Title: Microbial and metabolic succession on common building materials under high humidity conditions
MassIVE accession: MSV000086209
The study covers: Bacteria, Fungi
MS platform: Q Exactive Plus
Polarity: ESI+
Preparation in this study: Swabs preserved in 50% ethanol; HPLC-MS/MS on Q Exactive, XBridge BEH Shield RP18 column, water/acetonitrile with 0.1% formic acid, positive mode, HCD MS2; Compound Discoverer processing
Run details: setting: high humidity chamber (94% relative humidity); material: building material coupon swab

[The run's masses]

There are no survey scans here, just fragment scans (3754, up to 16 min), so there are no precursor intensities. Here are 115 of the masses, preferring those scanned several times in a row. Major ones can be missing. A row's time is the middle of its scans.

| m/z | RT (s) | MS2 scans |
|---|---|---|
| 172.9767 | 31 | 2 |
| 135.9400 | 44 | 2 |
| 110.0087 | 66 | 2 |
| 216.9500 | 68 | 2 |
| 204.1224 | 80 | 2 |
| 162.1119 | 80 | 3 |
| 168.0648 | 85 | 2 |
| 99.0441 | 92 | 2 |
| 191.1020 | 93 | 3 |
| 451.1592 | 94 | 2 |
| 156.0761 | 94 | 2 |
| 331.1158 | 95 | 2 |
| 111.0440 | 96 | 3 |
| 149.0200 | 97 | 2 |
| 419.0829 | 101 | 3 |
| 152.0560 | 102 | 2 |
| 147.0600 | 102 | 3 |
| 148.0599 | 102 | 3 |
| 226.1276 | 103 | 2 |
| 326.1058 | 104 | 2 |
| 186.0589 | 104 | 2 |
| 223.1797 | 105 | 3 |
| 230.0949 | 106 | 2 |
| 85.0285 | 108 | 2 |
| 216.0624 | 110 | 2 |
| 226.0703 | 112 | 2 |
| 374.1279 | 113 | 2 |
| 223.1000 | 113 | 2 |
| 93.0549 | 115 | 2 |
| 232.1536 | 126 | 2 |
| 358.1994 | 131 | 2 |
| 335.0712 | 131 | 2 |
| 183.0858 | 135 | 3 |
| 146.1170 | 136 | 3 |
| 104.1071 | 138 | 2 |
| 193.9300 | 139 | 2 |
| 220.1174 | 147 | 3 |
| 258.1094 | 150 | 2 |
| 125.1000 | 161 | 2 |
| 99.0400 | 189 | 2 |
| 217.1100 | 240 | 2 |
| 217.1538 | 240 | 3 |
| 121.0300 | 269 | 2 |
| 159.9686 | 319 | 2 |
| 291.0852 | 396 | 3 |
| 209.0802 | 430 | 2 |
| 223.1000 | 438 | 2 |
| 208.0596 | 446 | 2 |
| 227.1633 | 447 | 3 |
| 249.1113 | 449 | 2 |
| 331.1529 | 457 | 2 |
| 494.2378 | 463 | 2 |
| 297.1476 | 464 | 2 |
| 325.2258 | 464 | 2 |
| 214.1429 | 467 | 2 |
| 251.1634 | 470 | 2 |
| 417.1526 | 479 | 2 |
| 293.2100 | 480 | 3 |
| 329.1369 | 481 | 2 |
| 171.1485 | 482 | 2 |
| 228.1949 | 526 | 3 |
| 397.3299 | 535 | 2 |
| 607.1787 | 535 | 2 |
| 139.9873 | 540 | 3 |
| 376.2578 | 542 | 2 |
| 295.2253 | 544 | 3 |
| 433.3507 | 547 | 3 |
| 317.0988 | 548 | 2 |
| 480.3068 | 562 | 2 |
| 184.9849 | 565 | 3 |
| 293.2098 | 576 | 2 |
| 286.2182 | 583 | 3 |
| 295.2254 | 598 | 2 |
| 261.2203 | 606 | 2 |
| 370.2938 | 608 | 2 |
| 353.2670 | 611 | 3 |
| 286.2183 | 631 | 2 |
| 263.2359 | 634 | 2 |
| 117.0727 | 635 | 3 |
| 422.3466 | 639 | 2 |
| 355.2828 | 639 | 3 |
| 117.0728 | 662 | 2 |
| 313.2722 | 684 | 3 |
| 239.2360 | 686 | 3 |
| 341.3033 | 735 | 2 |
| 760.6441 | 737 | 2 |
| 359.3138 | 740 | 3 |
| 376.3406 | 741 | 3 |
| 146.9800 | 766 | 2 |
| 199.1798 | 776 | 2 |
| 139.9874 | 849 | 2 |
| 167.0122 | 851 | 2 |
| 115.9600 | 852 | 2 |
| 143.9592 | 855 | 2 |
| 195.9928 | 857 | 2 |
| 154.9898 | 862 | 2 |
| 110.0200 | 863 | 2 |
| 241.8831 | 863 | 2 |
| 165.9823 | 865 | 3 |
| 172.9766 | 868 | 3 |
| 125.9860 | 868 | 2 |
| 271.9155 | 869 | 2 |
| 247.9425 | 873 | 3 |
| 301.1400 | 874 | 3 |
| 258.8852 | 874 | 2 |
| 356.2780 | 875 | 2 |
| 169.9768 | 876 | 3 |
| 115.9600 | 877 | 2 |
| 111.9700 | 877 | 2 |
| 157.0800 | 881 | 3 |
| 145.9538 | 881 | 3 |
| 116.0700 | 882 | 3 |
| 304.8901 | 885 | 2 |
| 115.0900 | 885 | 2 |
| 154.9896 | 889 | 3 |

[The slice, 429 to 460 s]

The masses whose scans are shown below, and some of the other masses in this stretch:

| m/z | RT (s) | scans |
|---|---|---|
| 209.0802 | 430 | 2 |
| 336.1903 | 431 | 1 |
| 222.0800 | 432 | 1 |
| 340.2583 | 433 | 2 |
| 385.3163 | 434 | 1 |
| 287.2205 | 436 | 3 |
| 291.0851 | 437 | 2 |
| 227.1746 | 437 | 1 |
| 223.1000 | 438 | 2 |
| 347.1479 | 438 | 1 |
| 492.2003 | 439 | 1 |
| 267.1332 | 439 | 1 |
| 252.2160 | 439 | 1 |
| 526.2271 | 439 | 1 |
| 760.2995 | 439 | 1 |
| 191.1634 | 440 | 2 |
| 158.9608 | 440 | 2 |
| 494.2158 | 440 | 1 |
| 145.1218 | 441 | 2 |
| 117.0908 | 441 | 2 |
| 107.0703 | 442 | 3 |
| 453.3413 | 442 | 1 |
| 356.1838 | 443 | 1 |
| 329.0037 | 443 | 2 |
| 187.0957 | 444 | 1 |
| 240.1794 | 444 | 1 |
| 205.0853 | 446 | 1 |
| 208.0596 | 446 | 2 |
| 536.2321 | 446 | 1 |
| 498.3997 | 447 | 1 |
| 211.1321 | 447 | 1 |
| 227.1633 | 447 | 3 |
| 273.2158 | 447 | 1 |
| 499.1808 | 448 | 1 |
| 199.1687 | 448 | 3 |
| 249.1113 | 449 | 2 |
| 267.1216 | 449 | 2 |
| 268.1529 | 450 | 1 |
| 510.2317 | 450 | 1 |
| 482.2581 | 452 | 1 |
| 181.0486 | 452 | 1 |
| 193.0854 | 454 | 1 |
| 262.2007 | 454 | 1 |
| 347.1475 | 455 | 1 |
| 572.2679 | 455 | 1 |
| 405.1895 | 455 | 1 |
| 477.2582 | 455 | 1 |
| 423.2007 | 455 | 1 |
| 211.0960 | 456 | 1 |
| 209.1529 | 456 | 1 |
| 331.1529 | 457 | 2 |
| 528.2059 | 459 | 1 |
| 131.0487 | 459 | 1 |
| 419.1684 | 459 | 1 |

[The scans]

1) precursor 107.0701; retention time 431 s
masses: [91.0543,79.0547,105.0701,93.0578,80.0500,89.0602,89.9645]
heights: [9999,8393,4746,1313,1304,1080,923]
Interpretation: Composition C4H11O3+; not identified further. A better scan would help confirm this. Some main peaks are unassigned, so the spectrum may be mixed.

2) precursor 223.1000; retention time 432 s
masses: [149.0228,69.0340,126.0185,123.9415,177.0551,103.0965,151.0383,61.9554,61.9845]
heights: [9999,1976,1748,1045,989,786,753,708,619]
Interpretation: No confident formula. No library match.

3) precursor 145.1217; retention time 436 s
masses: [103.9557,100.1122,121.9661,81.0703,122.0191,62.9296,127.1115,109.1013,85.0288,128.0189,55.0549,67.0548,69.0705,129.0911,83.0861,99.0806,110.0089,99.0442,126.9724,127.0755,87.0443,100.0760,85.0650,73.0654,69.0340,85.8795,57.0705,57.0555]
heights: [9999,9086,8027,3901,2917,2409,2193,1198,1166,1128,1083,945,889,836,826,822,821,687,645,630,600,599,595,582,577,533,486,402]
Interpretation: C8H17O2+; most likely C8H16O2 as [M+H]+. No structure assigned. Some main peaks are unassigned, so the spectrum may be mixed.

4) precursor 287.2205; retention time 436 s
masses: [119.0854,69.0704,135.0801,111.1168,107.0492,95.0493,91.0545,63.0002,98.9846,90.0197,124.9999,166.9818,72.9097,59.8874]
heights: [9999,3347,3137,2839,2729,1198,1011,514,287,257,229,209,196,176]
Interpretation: [M+H]+ of C16H30O4, probably 2,2,4-Trimethyl-1,3-pentadienol diisobutyrate, CC(C)C(=O)OCC(C)(C)C(OC(=O)C(C)C)C(C)C.
Chance of each structure for C16H30O4 [M+H]+:
  81% 2,2,4-Trimethyl-1,3-pentadienol diisobutyrate, CC(C)C(=O)OCC(C)(C)C(OC(=O)C(C)C)C(C)C
  19% none of these
Peak assignments:
  135.0801 = C9H11O+
  119.0854 = C9H11+
  111.1168 = C8H15+ (loss of C8H16O4)
  107.0492 = C7H7O+
  95.0493 = C6H7O+
  91.0545 = C7H7+
  69.0704 = C5H9+

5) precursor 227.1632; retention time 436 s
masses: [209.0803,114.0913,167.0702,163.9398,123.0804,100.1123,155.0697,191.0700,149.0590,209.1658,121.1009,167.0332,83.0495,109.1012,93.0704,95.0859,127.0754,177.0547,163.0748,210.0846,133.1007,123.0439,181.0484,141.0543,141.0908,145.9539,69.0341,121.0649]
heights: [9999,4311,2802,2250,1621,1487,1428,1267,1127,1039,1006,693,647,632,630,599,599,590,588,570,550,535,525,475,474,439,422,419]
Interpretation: C13H23O3+; most likely C13H22O3 as [M+H]+. No structure assigned. Some main peaks are unassigned, so the spectrum may be mixed.

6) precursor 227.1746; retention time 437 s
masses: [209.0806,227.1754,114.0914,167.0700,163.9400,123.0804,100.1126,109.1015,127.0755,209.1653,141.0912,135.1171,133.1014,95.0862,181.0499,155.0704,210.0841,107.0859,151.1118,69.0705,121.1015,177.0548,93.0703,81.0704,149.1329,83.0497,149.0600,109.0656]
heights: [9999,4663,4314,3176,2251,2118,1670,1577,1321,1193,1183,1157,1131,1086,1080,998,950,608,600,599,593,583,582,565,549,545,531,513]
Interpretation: Ion formula probably C12H23N2O2+.
Peak assignments:
  227.1754 = C12H23N2O2+ precursor
  209.1653 = C12H21N2O+ (loss of H2O)
  151.1118 = C10H15O+ (loss of C2H8N2O)
  149.1329 = C11H17+ (loss of CH6N2O2)
  141.0912 = C8H13O2+ (loss of C4H10N2)
  135.1171 = C10H15+ (loss of C2H8N2O2)
  133.1014 = C10H13+
  127.0755 = C7H11O2+ (loss of C5H12N2)
  123.0804 = C8H11O+ (loss of C4H12N2O)
  121.1015 = C9H13+ (loss of C3H10N2O2)
  114.0914 = C6H12NO+ (loss of C6H11NO)
  109.1015 = C8H13+ (loss of C4H10N2O2)
  109.0656 = C7H9O+ (loss of C5H14N2O)
  107.0859 = C8H11+ (loss of C4H12N2O2)
  100.1126 = C6H14N+ (loss of C6H9NO2)
  95.0862 = C7H11+ (loss of C5H12N2O2)
  93.0703 = C7H9+ (loss of C5H14N2O2)
  83.0497 = C5H7O+ (loss of C7H16N2O)
  81.0704 = C6H9+ (loss of C6H14N2O2)
  69.0705 = C5H9+ (loss of C7H14N2O2)

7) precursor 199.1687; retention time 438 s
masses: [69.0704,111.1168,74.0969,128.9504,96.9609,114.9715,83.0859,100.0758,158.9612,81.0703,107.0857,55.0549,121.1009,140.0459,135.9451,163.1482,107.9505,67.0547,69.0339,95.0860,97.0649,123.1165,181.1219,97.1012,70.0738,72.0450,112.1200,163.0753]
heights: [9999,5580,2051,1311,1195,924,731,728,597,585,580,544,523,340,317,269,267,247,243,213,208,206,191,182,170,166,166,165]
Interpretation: C12H23O2+; most likely C12H22O2 as [M+H]+. No structure assigned.
Peak assignments:
  121.1009 = C9H13+
  111.1168 = C8H15+ (loss of C4H8O2)
  107.0857 = C8H11+
  83.0859 = C6H11+ (loss of C6H12O2)
  81.0703 = C6H9+ (loss of C6H14O2)
  69.0704 = C5H9+ (loss of C7H14O2)
  55.0549 = C4H7+ (loss of C8H16O2)

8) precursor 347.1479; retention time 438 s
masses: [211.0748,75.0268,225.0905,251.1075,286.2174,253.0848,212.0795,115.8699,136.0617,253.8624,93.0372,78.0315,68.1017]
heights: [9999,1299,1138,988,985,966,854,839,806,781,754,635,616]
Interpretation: Ion formula probably C19H23O6+.
Peak assignments:
  253.0848 = C16H13O3+
  251.1075 = C17H15O2+
  225.0905 = C15H13O2+ (loss of C4H10O4)
  211.0748 = C14H11O2+ (loss of C5H12O4)

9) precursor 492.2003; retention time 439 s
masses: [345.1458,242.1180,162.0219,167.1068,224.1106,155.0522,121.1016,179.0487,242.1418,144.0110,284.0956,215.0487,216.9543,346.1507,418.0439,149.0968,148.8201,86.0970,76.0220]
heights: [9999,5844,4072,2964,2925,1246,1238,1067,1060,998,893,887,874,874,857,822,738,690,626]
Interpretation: Small ions: 149.0968 C10H13O+, 121.1016 C9H13+, 86.0970 C5H12N+. No confident formula. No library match.

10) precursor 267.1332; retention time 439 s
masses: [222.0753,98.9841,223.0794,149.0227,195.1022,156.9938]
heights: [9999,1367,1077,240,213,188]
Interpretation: Mass differences fit C2H7N to 222.0753. Formula candidates: C13H19N2O4+, score 0.44. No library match.

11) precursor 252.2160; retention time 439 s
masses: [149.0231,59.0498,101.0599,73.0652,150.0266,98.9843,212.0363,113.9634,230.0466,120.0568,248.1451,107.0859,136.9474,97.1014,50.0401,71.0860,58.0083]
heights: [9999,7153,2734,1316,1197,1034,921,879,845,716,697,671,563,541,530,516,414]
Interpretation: No confident formula. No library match.

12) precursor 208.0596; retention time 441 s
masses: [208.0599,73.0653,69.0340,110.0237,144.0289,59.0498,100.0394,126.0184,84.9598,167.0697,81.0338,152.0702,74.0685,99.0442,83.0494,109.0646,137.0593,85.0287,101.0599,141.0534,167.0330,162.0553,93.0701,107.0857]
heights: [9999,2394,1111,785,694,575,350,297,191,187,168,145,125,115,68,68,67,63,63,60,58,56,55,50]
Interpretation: Composition C10H10NO4+; not identified further.
Peak assignments:
  208.0599 = C10H10NO4+ precursor
  152.0702 = C8H10NO2+ (loss of C2O2)
  144.0289 = C5H6NO4+ (loss of C5H4)
  126.0184 = C5H4NO3+ (loss of C5H6O)
  110.0237 = C5H4NO2+ (loss of C5H6O2)
  100.0394 = C4H6NO2+ (loss of C6H4O2)
  99.0442 = C5H7O2+ (loss of C5H3NO2)
  81.0338 = C5H5O+ (loss of C5H5NO3)
  69.0340 = C4H5O+ (loss of C6H5NO3)

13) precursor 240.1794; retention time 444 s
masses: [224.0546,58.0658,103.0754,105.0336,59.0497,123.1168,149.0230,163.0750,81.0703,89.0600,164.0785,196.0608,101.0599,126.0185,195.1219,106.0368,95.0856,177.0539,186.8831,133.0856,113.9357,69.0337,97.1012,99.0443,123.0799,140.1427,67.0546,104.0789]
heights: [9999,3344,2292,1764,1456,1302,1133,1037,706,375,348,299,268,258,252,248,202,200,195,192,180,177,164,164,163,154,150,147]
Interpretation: Composition C10H26NO5+; not identified further. Some main peaks are unassigned, so the spectrum may be mixed.

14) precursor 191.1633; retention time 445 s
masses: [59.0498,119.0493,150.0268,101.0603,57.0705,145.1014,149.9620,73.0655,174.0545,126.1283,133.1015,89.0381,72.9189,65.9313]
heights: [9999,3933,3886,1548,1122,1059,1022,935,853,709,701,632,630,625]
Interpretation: Ion formula probably C10H23O3+.
Chance of each structure for C10H22O3 [M+H]+:
  27% 1-(1-butoxypropan-2-yloxy)propan-2-ol, CCCCOCC(C)OCC(C)O
  73% none of these
Peak assignments:
  101.0603 = C5H9O2+
  73.0655 = C4H9O+ (loss of C6H14O2)
  59.0498 = C3H7O+ (loss of C7H16O2)
  57.0705 = C4H9+ (loss of C6H14O3)

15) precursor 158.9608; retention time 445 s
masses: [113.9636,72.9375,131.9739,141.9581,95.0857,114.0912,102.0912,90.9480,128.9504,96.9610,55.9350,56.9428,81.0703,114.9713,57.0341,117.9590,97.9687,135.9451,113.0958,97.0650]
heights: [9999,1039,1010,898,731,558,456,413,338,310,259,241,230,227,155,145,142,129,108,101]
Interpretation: Likely inorganic or metal-containing ion.

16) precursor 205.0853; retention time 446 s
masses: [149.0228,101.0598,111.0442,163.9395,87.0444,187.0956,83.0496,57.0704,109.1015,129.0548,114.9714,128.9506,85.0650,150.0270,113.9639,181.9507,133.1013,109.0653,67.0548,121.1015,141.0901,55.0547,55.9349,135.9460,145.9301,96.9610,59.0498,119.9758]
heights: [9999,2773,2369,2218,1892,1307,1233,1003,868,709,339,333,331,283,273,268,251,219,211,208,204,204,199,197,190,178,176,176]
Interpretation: [M+H-H2O]+ of C12H14O4; best candidate, uncertain: Monobutyl phthalate, CCCCOC(=O)c1ccccc1C(=O)O.
Chance of each structure for C12H14O4 [M+H-H2O]+:
  60% Monobutyl phthalate, CCCCOC(=O)c1ccccc1C(=O)O
  40% none of these
Peak assignments:
  149.0228 = C8H5O3+ (loss of C4H8)
  129.0548 = C6H9O3+ (loss of C6H4)
  111.0442 = C6H7O2+ (loss of C6H6O)
  101.0598 = C5H9O2+ (loss of C7H4O)
  87.0444 = C4H7O2+ (loss of C8H6O)
  83.0496 = C5H7O+ (loss of C7H6O2)
  57.0704 = C4H9+ (loss of C8H4O3)

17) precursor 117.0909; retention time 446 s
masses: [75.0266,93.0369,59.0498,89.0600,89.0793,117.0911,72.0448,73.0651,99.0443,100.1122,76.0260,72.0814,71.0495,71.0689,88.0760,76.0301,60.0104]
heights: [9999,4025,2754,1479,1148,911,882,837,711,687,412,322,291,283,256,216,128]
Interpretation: C6H13O2+; most likely C6H12O2 as [M+H]+. No structure assigned. Some main peaks are unassigned, so the spectrum may be mixed.

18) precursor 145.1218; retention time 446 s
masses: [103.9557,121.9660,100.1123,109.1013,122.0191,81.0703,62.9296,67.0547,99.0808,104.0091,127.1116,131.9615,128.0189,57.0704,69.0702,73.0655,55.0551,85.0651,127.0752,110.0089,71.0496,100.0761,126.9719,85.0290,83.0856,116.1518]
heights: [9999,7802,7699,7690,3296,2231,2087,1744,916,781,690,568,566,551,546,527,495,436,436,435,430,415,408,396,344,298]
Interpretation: C8H17O2+; most likely C8H16O2 as [M+H]+. No structure assigned. Some main peaks are unassigned, so the spectrum may be mixed.

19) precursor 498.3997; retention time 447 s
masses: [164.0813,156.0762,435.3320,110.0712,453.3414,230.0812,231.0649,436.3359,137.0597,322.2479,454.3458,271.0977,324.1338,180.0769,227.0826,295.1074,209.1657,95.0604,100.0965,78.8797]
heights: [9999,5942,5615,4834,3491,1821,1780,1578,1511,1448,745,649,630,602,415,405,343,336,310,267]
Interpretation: Mass differences fit C2H7N to 453.3414. Small ions: 156.0762 C6H10N3O2+. Formula candidates: C26H52N5O4+, score 0.18. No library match.

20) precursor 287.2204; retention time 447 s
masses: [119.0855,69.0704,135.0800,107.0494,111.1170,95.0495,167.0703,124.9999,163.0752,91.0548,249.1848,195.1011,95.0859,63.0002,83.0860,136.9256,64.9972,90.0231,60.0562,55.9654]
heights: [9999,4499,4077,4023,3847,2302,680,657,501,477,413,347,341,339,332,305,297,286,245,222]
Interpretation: [M+H]+ of C16H30O4, probably 2,2,4-Trimethyl-1,3-pentadienol diisobutyrate, CC(C)C(=O)OCC(C)(C)C(OC(=O)C(C)C)C(C)C.
Chance of each structure for C16H30O4 [M+H]+:
  80% 2,2,4-Trimethyl-1,3-pentadienol diisobutyrate, CC(C)C(=O)OCC(C)(C)C(OC(=O)C(C)C)C(C)C
  20% none of these
Peak assignments:
  135.0800 = C9H11O+
  119.0855 = C9H11+
  111.1170 = C8H15+ (loss of C8H16O4)
  107.0494 = C7H7O+
  95.0495 = C6H7O+
  91.0548 = C7H7+
  69.0704 = C5H9+

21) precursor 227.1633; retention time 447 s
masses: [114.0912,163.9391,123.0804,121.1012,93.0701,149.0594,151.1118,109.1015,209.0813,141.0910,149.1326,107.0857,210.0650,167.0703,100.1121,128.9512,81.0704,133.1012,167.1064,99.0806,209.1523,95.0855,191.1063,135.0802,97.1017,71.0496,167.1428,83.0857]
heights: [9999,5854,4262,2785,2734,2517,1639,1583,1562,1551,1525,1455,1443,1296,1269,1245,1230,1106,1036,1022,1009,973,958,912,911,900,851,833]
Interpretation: C13H23O3+; most likely C13H22O3 as [M+H]+. No structure assigned.

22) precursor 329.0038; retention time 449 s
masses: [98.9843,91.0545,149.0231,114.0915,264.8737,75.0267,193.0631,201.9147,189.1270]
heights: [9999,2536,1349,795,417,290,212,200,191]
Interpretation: Formula candidates: C12H10O9P+, score 0.67. Assuming C12H10O9P+: fragments: 149.0231 C8H5O3+, 98.9843 H4O4P+, 91.0545 C7H7+. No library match.

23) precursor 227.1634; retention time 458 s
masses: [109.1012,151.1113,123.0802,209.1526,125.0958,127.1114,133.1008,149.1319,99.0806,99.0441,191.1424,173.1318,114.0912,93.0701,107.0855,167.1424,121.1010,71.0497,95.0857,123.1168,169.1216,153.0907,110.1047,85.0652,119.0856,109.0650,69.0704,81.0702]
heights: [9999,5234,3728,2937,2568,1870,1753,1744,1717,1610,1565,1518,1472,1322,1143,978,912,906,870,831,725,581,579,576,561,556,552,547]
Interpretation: C13H23O3+; most likely C13H22O3 as [M+H]+. No structure assigned.
Chance of each structure for C13H22O3 [M+H]+:
  19% 6,6-dimethyl-2,5,10-undecanetrione, CC(=O)CCCC(C)(C)C(=O)CCC(C)=O
  81% none of these
Peak assignments:
  209.1526 = C13H21O2+ (loss of H2O)
  191.1424 = C13H19O+ (loss of 2 H2O)
  173.1318 = C13H17+ (loss of 3 H2O)
  169.1216 = C10H17O2+ (loss of C3H6O)
  167.1424 = C11H19O+ (loss of C2H4O2)
  153.0907 = C9H13O2+ (loss of C4H10O)
  151.1113 = C10H15O+ (loss of C3H8O2)
  149.1319 = C11H17+ (loss of C2H6O3)
  133.1008 = C10H13+
  127.1114 = C8H15O+ (loss of C5H8O2)
  125.0958 = C8H13O+ (loss of C5H10O2)
  123.1168 = C9H15+ (loss of C4H8O3)
  123.0802 = C8H11O+ (loss of C5H12O2)
  121.1010 = C9H13+ (loss of C4H10O3)
  119.0856 = C9H11+
  109.1012 = C8H13+ (loss of C5H10O3)
  109.0650 = C7H9O+ (loss of C6H14O2)
  107.0855 = C8H11+ (loss of C5H12O3)
  99.0806 = C6H11O+ (loss of C7H12O2)
  99.0441 = C5H7O2+ (loss of C8H16O)
  95.0857 = C7H11+ (loss of C6H12O3)
  93.0701 = C7H9+ (loss of C6H14O3)
  85.0652 = C5H9O+ (loss of C8H14O2)
  81.0702 = C6H9+ (loss of C7H14O3)
  71.0497 = C4H7O+ (loss of C9H16O2)
  69.0704 = C5H9+ (loss of C8H14O3)

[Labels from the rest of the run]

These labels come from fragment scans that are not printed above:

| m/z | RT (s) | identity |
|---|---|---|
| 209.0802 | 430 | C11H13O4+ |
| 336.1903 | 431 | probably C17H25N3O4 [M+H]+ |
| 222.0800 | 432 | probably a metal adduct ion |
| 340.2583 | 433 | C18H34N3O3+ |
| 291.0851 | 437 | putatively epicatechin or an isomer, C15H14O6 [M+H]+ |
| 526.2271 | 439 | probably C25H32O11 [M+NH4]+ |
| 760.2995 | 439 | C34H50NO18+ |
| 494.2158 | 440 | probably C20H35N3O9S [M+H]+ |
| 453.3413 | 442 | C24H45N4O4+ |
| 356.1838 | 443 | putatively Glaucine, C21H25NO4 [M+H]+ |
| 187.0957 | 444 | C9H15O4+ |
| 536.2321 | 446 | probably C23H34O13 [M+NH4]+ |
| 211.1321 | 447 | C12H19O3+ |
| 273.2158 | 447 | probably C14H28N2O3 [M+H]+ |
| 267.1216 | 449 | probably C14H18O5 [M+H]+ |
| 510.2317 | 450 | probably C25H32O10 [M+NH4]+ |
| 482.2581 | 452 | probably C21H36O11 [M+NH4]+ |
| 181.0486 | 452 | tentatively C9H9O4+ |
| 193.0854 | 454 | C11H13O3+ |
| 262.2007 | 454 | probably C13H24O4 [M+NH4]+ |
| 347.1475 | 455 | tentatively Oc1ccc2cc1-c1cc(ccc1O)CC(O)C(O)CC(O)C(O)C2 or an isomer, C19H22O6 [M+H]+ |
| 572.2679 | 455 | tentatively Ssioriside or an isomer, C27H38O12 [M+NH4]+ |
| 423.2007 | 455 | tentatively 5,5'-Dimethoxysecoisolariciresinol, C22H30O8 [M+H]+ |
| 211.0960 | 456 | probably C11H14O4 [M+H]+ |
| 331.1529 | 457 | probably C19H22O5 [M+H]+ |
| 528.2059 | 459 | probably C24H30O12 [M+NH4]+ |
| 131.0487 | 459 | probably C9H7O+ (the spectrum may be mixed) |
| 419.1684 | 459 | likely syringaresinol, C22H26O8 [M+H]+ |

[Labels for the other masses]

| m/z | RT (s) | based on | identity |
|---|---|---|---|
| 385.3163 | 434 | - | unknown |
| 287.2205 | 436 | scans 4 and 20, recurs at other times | likely 2,2,4-Trimethyl-1,3-pentadienol diisobutyrate, C16H30O4 [M+H]+, usually a lab contaminant (perhaps background, or a peak's tail) |
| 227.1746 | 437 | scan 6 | tentatively C12H23N2O2+ |
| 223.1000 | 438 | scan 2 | unknown |
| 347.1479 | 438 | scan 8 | tentatively C19H23O6+ |
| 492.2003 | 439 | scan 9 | unknown |
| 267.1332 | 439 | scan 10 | unknown |
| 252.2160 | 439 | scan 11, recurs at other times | unknown (perhaps background, or a peak's tail) |
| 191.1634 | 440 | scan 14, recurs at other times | tentatively C10H23O3+ (perhaps background, or a peak's tail) |
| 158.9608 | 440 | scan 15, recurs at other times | probably an inorganic or metal-containing ion (perhaps background, or a peak's tail) |
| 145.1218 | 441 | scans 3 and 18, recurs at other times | probably C8H16O2 [M+H]+ (the spectrum may be mixed) (perhaps background, or a peak's tail) |
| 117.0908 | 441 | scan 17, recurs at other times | probably C6H12O2 [M+H]+ (the spectrum may be mixed) (perhaps background, or a peak's tail) |
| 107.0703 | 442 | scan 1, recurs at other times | probably C4H11O3+ (the spectrum may be mixed) (perhaps background, or a peak's tail) |
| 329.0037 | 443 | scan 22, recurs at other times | unknown (perhaps background, or a peak's tail) |
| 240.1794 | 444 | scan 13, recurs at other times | probably C10H26NO5+ (the spectrum may be mixed) (perhaps background, or a peak's tail) |
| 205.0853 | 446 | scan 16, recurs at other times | tentatively Monobutyl phthalate, C12H14O4 [M+H-H2O]+, usually a lab contaminant (perhaps background, or a peak's tail) |
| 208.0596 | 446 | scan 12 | C10H10NO4+ |
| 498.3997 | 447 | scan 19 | unknown |
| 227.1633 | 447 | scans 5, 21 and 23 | probably C13H22O3 [M+H]+ (the spectrum may be mixed) |
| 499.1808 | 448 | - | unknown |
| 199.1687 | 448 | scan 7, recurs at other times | probably C12H22O2 [M+H]+ (perhaps background, or a peak's tail) |
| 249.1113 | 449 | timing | probably [M+H-H2O]+ of the molecule that gives 267.1216 (C14H18O5) |
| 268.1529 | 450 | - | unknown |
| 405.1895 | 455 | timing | probably [M+H-H2O]+ of the molecule that gives 423.2007 (tentatively 5,5'-Dimethoxysecoisolariciresinol) |
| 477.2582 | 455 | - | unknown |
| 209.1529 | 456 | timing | probably [M+H-2H2O]+ of the molecule that gives 262.2007 (C13H24O4) |

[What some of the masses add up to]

- At 449 s, 2 masses probably come from one molecule, C14H18O5: 267.1216 [M+H]+ and 249.1113 [M+H-H2O]+.
- At 454 s, 2 masses probably come from one molecule, C13H24O4: 262.2007 [M+NH4]+ and 209.1529 [M+H-2H2O]+.
- At 455 s, 2 masses probably come from one molecule, tentatively 5,5'-Dimethoxysecoisolariciresinol (C22H30O8): 423.2007 [M+H]+ and 405.1895 [M+H-H2O]+.